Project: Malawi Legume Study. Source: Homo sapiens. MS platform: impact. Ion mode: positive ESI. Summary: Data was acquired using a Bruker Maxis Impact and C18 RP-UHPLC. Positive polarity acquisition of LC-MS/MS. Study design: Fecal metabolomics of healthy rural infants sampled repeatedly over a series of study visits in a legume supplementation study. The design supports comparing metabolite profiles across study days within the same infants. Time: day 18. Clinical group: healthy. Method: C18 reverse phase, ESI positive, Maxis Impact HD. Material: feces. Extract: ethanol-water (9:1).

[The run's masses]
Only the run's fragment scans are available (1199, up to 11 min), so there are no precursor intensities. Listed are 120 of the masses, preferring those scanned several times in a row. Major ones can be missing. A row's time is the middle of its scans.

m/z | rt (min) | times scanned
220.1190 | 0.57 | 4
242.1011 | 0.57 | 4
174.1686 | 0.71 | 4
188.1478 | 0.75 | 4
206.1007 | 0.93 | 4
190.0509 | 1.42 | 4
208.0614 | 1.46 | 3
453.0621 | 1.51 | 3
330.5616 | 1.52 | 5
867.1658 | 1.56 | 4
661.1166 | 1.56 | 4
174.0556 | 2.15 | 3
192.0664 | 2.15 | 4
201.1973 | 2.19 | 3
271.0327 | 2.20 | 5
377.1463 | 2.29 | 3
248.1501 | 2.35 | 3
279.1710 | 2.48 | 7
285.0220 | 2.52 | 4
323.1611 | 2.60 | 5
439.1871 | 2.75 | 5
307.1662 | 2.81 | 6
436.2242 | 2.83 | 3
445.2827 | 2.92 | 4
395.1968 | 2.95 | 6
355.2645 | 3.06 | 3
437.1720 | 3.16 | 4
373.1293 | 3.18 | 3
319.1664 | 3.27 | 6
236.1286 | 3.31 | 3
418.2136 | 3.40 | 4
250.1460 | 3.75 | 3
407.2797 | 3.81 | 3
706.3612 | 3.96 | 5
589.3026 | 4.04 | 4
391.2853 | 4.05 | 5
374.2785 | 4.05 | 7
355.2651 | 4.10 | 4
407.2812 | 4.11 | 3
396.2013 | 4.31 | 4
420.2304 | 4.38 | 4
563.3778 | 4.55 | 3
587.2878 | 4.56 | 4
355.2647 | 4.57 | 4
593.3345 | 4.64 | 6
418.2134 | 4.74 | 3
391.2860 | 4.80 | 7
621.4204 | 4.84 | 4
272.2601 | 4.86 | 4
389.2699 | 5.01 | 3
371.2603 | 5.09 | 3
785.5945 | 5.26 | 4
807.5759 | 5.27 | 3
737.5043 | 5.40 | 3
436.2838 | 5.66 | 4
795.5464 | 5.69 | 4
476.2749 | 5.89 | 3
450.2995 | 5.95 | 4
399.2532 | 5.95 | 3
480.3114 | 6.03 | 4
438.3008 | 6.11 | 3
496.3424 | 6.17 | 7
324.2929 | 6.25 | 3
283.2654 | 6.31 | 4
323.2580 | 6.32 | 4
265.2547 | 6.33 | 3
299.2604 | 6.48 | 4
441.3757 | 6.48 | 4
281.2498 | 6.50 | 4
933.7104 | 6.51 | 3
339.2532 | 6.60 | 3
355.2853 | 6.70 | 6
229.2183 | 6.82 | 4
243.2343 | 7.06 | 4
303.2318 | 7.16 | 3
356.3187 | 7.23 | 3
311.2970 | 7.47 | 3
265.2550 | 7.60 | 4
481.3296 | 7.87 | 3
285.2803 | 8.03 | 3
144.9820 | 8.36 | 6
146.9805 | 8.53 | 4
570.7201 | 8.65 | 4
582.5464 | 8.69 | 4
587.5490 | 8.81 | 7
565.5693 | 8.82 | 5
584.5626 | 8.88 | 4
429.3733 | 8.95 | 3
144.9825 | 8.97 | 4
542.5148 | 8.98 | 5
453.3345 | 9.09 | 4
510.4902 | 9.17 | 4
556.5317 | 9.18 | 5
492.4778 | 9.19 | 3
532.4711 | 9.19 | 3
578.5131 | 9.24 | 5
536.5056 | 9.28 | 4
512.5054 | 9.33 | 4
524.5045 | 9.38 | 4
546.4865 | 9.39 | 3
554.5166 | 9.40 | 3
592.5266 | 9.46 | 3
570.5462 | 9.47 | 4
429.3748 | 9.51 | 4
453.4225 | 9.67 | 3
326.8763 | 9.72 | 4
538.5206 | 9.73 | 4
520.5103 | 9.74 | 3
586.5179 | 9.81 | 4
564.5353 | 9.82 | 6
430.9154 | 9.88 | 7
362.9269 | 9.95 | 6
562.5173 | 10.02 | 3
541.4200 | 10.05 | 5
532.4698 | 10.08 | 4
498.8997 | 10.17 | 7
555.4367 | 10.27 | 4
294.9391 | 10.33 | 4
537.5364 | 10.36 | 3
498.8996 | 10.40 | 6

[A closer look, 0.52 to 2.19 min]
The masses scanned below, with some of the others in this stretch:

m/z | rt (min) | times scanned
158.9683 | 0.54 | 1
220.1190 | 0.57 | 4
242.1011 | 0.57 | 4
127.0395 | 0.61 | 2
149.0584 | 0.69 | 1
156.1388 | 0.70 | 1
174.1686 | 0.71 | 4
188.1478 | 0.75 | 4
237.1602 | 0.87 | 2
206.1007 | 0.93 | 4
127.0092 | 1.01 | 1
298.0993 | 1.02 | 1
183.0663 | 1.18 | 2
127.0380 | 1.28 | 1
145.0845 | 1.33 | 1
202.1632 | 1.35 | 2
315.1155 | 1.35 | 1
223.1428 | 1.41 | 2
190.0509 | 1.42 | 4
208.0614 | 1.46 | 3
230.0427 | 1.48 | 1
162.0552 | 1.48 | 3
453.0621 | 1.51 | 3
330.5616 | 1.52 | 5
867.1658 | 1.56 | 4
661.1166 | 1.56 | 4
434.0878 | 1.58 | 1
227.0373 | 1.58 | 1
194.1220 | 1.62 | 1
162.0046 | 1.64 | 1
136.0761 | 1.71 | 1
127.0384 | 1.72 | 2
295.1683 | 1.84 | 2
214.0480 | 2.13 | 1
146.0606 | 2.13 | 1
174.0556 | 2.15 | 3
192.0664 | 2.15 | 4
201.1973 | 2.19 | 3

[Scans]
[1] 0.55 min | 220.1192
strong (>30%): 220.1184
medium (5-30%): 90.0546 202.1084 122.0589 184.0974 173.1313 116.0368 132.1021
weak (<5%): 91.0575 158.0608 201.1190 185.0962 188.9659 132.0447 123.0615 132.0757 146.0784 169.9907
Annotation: Likely pantothenic acid, CC(C)(CO)C(O)C(=O)NCCC(=O)O (C9H17NO5, [M+H]+). Confidence 0.84. Likely class: Organooxygen compounds.
Assigned peaks:
- 220.1184 = C9H18NO5+ (precursor)
- 202.1084 = C9H16NO4+ loss of H2O
- 184.0974 = C9H14NO3+ loss of 2 H2O
- 132.1021 = C6H14NO2+ loss of C3H4O3
- 132.0447 = C8H6NO+
- 122.0589 = C7H8NO+
- 90.0546 = C3H8NO2+ loss of C6H10O3
Candidates for C9H17NO5 [M+H]+, with the chance of each:
- 0.84 pantothenic acid, CC(C)(CO)C(O)C(=O)NCCC(=O)O
- 0.16 other

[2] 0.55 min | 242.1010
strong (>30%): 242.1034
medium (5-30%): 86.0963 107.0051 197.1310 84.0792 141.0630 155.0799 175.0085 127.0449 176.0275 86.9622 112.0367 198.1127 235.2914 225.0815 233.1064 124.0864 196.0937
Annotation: Appears at about the same time as scan 1, and the two masses fit one molecule, C9H17NO5, as [M+H]+ there and [M+Na]+ here. So this ion is probably C9H17NNaO5+.

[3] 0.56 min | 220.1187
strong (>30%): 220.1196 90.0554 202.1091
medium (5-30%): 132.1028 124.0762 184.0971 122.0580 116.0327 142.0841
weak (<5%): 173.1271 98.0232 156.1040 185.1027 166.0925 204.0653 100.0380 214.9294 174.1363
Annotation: C9H17NO5, [M+H]+: pantothenic acid or an isomer (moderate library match). CC(C)(CO)C(O)C(=O)NCCC(=O)O.
Assigned peaks:
- 220.1196 = C9H18NO5+ (precursor)
- 202.1091 = C9H16NO4+ loss of H2O
- 184.0971 = C9H14NO3+ loss of 2 H2O
- 156.1040 = C8H14NO2+ loss of CH2O2 + H2O
- 124.0762 = C7H10NO+
- 100.0380 = C4H6NO2+ loss of C5H12O3
- 98.0232 = C4H4NO2+
- 90.0554 = C3H8NO2+ loss of C6H10O3

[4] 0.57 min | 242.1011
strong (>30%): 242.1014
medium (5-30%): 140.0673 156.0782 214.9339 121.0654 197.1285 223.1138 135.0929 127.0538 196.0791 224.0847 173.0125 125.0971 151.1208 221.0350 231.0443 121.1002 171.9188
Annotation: Appears at about the same time as scan 1, and together they fit one molecule, C9H17NO5, as [M+H]+ there and [M+Na]+ here. That would make the ion C9H17NNaO5+.

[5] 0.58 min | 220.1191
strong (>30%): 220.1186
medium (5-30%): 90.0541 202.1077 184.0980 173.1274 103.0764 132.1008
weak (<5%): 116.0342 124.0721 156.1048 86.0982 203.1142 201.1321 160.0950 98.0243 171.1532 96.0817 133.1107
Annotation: [M+H]+ of C9H17NO5. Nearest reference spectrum pantothenic acid, CC(C)(CO)C(O)C(=O)NCCC(=O)O; the fit is partial, so an isomer is as likely.
Assigned peaks:
- 220.1186 = C9H18NO5+ (precursor)
- 202.1077 = C9H16NO4+ loss of H2O
- 184.0980 = C9H14NO3+ loss of 2 H2O
- 116.0342 = C4H6NO3+ loss of C5H12O2
- 103.0764 = C5H11O2+ loss of C4H7NO3
- 98.0243 = C4H4NO2+
- 90.0541 = C3H8NO2+ loss of C6H10O3

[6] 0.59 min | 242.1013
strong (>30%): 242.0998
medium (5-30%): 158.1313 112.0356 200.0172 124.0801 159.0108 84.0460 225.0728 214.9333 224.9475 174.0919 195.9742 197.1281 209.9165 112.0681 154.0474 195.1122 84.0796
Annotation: Elutes with scan 1, and together they fit one molecule, C9H17NO5, as [M+H]+ there and [M+Na]+ here. So this ion is probably C9H17NNaO5+.

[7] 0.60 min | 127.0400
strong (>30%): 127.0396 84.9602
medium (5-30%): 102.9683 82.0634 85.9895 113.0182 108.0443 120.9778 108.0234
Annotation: Tentative composition C6H7O3+. A better scan would help confirm this.

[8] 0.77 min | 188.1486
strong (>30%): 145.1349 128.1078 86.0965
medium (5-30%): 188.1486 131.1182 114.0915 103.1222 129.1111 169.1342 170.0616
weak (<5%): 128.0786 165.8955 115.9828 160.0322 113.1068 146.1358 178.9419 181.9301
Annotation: Small ions: 103.1222 C5H15N2+, 86.0965 C5H12N+. Commonly read as 86.0965 (leucine or isoleucine immonium), though other structures fit.

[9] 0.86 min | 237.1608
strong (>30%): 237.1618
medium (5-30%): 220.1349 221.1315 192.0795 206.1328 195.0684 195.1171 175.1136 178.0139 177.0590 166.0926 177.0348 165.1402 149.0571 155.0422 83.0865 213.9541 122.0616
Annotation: Tentative composition C13H21N2O2+.

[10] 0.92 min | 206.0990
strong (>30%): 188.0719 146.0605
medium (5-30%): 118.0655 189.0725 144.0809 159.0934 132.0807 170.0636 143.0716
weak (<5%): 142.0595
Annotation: Tentative composition C15H12N+. Possibly formed in the source. Much of the strong signal is not assigned to this ion.

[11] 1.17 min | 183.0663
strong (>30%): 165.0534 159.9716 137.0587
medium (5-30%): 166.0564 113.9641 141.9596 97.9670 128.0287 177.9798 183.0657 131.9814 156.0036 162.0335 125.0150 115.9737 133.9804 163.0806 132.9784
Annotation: Ion C9H11O4+, likely [M+H]+ of C9H10O4; structure open. Much of the strong signal is not assigned to this ion.

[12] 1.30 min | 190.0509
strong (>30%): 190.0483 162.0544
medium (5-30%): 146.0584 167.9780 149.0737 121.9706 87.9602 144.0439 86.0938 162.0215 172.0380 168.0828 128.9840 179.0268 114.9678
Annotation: Candidate ion formulas, none certain: C10H8NO3+ 0.47. Losses from the precursor: CH2O2 to 144.0439.

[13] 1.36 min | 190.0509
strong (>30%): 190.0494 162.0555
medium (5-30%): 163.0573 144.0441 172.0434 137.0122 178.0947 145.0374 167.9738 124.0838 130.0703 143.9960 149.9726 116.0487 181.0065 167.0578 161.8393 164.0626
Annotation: [M+H]+ of C10H7NO3; best candidate, uncertain: Kynurenic acid, O=C(O)c1cc(=O)c2ccccc2[nH]1. A better scan would help confirm this. Confidence 0.54.
Assigned peaks:
- 190.0494 = C10H8NO3+ (precursor)
- 162.0555 = C9H8NO2+ loss of CO
- 144.0441 = C9H6NO+ loss of CH2O2
- 116.0487 = C8H6N+ loss of C2H2O3
Candidates for C10H7NO3 [M+H]+, with the chance of each:
- 0.54 Kynurenic acid, O=C(O)c1cc(=O)c2ccccc2[nH]1
- 0.10 8-hydroxy-2-quinolinecarboxylic acid, O=C(O)c1ccc2cccc(O)c2n1
- 0.36 other

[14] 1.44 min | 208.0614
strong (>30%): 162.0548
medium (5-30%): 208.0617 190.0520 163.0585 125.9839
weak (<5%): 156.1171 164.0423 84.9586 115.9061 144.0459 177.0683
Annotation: Ion C10H10NO4+, likely [M+H]+ of C10H9NO4; structure open. A better scan would help confirm this. Confidence 0.92.
Assigned peaks:
- 208.0617 = C10H10NO4+ (precursor)
- 190.0520 = C10H8NO3+ loss of H2O
- 162.0548 = C9H8NO2+ loss of CH2O2
- 125.9839 = C4NO4+ loss of C6H10

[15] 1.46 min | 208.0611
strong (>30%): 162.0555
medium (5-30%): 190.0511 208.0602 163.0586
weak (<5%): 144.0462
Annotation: Ion C10H10NO4+, likely [M+H]+ of C10H9NO4; structure open. Confidence 0.97.
Assigned peaks:
- 208.0602 = C10H10NO4+ (precursor)
- 190.0511 = C10H8NO3+ loss of H2O
- 162.0555 = C9H8NO2+ loss of CH2O2
- 144.0462 = C9H6NO+ loss of CH2O2 + H2O
Candidates for C10H9NO4 [M+H]+, with the chance of each:
- 0.08 2-(6-hydroxy-2-oxo-1,3-dihydroindol-3-yl)acetic acid, O=C(O)CC1C(=O)Nc2cc(O)ccc21
- 0.07 2-(7-hydroxy-2-oxo-1,3-dihydroindol-3-yl)acetic acid, O=C(O)CC1C(=O)Nc2c(O)cccc21
- 0.05 2-(5-hydroxy-2-oxo-1,3-dihydroindol-3-yl)acetic acid, O=C(O)CC1C(=O)Nc2ccc(O)cc21 (in silico)
- 0.80 other

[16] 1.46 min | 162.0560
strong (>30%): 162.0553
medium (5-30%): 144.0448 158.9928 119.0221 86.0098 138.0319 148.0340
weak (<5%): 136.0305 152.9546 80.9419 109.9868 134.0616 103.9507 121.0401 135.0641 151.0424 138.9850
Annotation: Tentative composition C9H8NO2+. Possibly formed in the source.

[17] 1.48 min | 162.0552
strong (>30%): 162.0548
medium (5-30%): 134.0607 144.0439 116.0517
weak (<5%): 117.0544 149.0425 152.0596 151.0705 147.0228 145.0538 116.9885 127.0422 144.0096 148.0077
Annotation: Composition C9H8NO2+; not identified further. Possibly formed in the source. Confidence 1.00.
Assigned peaks:
- 162.0548 = C9H8NO2+ (precursor)
- 144.0439 = C9H6NO+ loss of H2O
- 134.0607 = C8H8NO+ loss of CO
- 116.0517 = C8H6N+ loss of CH2O2

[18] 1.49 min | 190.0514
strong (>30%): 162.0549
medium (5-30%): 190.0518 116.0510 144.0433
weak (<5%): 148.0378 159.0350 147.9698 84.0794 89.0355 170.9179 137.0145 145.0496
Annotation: Comes out with scan 14, and the two masses fit one molecule, C10H9NO4, as [M+H]+ there and [M+H-H2O]+ here. From this scan alone: Likely Kynurenic acid, O=C(O)c1cc(=O)c2ccccc2[nH]1 (C10H7NO3, [M+H]+). Confidence 0.76. Likely class: Quinolines and derivatives.
Assigned peaks:
- 190.0518 = C10H8NO3+ (precursor)
- 162.0549 = C9H8NO2+ loss of CO
- 144.0433 = C9H6NO+ loss of CH2O2
- 116.0510 = C8H6N+ loss of C2H2O3
Candidates for C10H7NO3 [M+H]+, with the chance of each:
- 0.76 Kynurenic acid, O=C(O)c1cc(=O)c2ccccc2[nH]1
- 0.05 8-hydroxy-2-quinolinecarboxylic acid, O=C(O)c1ccc2cccc(O)c2n1
- 0.19 other

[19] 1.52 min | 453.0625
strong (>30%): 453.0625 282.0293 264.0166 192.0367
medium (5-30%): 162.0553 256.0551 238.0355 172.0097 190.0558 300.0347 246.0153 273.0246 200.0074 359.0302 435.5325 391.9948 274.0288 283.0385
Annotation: Candidate ion formulas, none certain: C18H17N2O10S+ 0.17.

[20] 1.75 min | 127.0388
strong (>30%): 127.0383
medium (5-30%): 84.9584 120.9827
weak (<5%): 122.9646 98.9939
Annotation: Tentative composition C6H7O3+. A better scan would help confirm this.

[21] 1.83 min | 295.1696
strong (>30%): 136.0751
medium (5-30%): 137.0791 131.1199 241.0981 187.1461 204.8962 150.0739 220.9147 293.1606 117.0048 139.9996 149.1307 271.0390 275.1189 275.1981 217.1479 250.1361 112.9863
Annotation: Ion C15H23N2O4+, likely [M+H]+ of C15H22N2O4; structure open. A better scan would help confirm this. Confidence 0.80.
Assigned peaks:
- 187.1461 = C9H19N2O2+ loss of C6H4O2
- 149.1307 = C6H17N2O2+ loss of C9H6O2
- 136.0751 = C8H10NO+ loss of C7H13NO3
- 131.1199 = C6H15N2O+ loss of C9H8O3
- 112.9863 = C4HO4+ loss of C11H22N2

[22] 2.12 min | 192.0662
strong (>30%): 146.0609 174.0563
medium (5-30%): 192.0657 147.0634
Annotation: Composition C10H10NO3+; not identified further. Confidence 1.00. Likely class: Indoles and derivatives.
Assigned peaks:
- 192.0657 = C10H10NO3+ (precursor)
- 174.0563 = C10H8NO2+ loss of H2O
- 146.0609 = C9H8NO+ loss of CH2O2

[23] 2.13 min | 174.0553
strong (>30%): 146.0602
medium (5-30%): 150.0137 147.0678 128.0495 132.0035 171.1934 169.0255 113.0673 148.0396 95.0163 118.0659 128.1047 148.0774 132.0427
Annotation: Composition C10H8NO2+; not identified further. A better scan would help confirm this. Confidence 0.98.
Assigned peaks:
- 148.0396 = C8H6NO2+ loss of C2H2
- 146.0602 = C9H8NO+ loss of CO
- 128.0495 = C9H6N+ loss of CH2O2
- 118.0659 = C8H8N+ loss of C2O2
Candidates, with the chance of each:
- 0.08 (2-oxo-2,3-dihydro-1H-indol-3-yl)acetic acid, O=C(O)CC1C(O)=Nc2ccccc21 as [M+H-H2O]+
- 0.03 N-Phenylmaleimide, O=C1C=CC(=O)N1c1ccccc1 as [M+H]+
- 0.89 other

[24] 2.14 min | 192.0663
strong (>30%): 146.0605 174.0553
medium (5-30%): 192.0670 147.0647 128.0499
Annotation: Composition C10H10NO3+; not identified further. Confidence 1.00. Likely class: Indoles and derivatives.
Assigned peaks:
- 192.0670 = C10H10NO3+ (precursor)
- 174.0553 = C10H8NO2+ loss of H2O
- 146.0605 = C9H8NO+ loss of CH2O2
- 128.0499 = C9H6N+ loss of CH2O2 + H2O

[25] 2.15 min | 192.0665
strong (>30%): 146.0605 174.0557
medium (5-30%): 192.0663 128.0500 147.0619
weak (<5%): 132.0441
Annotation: Composition C10H10NO3+; not identified further. Confidence 1.00.
Assigned peaks:
- 192.0663 = C10H10NO3+ (precursor)
- 174.0557 = C10H8NO2+ loss of H2O
- 146.0605 = C9H8NO+ loss of CH2O2
- 128.0500 = C9H6N+ loss of CH2O2 + H2O

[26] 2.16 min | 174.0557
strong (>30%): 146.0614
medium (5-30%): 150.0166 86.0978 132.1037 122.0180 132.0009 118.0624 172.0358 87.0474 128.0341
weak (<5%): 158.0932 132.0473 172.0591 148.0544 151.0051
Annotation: Composition C10H8NO2+; not identified further. A better scan would help confirm this. Confidence 0.97.
Assigned peaks:
- 146.0614 = C9H8NO+ loss of CO
Candidates, with the chance of each:
- 0.08 N-Phenylmaleimide, O=C1C=CC(=O)N1c1ccccc1 as [M+H]+
- 0.05 (2-oxo-2,3-dihydro-1H-indol-3-yl)acetic acid, O=C(O)CC1C(O)=Nc2ccccc21 as [M+H-H2O]+
- 0.87 other

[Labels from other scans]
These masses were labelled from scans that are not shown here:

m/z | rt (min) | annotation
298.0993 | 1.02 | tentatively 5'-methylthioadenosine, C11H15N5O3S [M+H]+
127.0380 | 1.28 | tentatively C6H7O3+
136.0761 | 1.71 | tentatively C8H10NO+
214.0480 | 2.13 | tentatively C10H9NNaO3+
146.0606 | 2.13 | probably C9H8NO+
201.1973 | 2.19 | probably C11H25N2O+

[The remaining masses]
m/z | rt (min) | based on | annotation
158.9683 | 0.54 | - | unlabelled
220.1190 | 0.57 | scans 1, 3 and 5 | likely pantothenic acid, C9H17NO5 [M+H]+
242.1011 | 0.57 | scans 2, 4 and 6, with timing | probably [M+Na]+ of the molecule that gives 220.1190 (likely pantothenic acid)
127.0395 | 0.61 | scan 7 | tentatively C6H7O3+
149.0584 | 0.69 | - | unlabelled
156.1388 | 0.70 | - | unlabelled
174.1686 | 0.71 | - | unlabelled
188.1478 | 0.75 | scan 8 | unlabelled
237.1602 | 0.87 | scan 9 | tentatively C13H21N2O2+
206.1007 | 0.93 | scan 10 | tentatively C15H12N+ (the spectrum may be mixed)
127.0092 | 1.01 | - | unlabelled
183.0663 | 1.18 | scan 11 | probably C9H10O4 [M+H]+ (the spectrum may be mixed)
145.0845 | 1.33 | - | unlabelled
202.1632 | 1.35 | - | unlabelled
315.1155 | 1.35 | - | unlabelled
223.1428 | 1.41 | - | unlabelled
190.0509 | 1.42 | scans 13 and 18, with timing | likely Kynurenic acid, C10H7NO3 [M+H]+, though it may just be [M+H-H2O]+ of the molecule that gives 208.0614 (C10H9NO4)
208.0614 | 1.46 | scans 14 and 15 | probably C10H9NO4 [M+H]+
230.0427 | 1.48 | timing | probably [M+Na]+ of the molecule that gives 208.0614 (C10H9NO4)
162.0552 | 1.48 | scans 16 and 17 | tentatively C9H8NO2+
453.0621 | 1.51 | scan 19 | unlabelled
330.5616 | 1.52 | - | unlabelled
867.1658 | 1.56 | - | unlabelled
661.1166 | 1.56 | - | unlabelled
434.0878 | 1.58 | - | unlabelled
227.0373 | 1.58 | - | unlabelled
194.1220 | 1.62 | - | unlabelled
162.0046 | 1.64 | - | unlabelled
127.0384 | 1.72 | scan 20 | tentatively C6H7O3+
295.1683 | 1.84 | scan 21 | probably C15H22N2O4 [M+H]+
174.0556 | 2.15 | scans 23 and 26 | probably C10H8NO2+
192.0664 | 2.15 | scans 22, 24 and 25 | C10H10NO3+

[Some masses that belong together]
- At 0.57 min, 2 masses probably come from one molecule, likely pantothenic acid (C9H17NO5): 220.1190 [M+H]+ and 242.1011 [M+Na]+.
- At 1.46 min, 2 masses probably come from one molecule, C10H9NO4: 208.0614 [M+H]+ and 230.0427 [M+Na]+.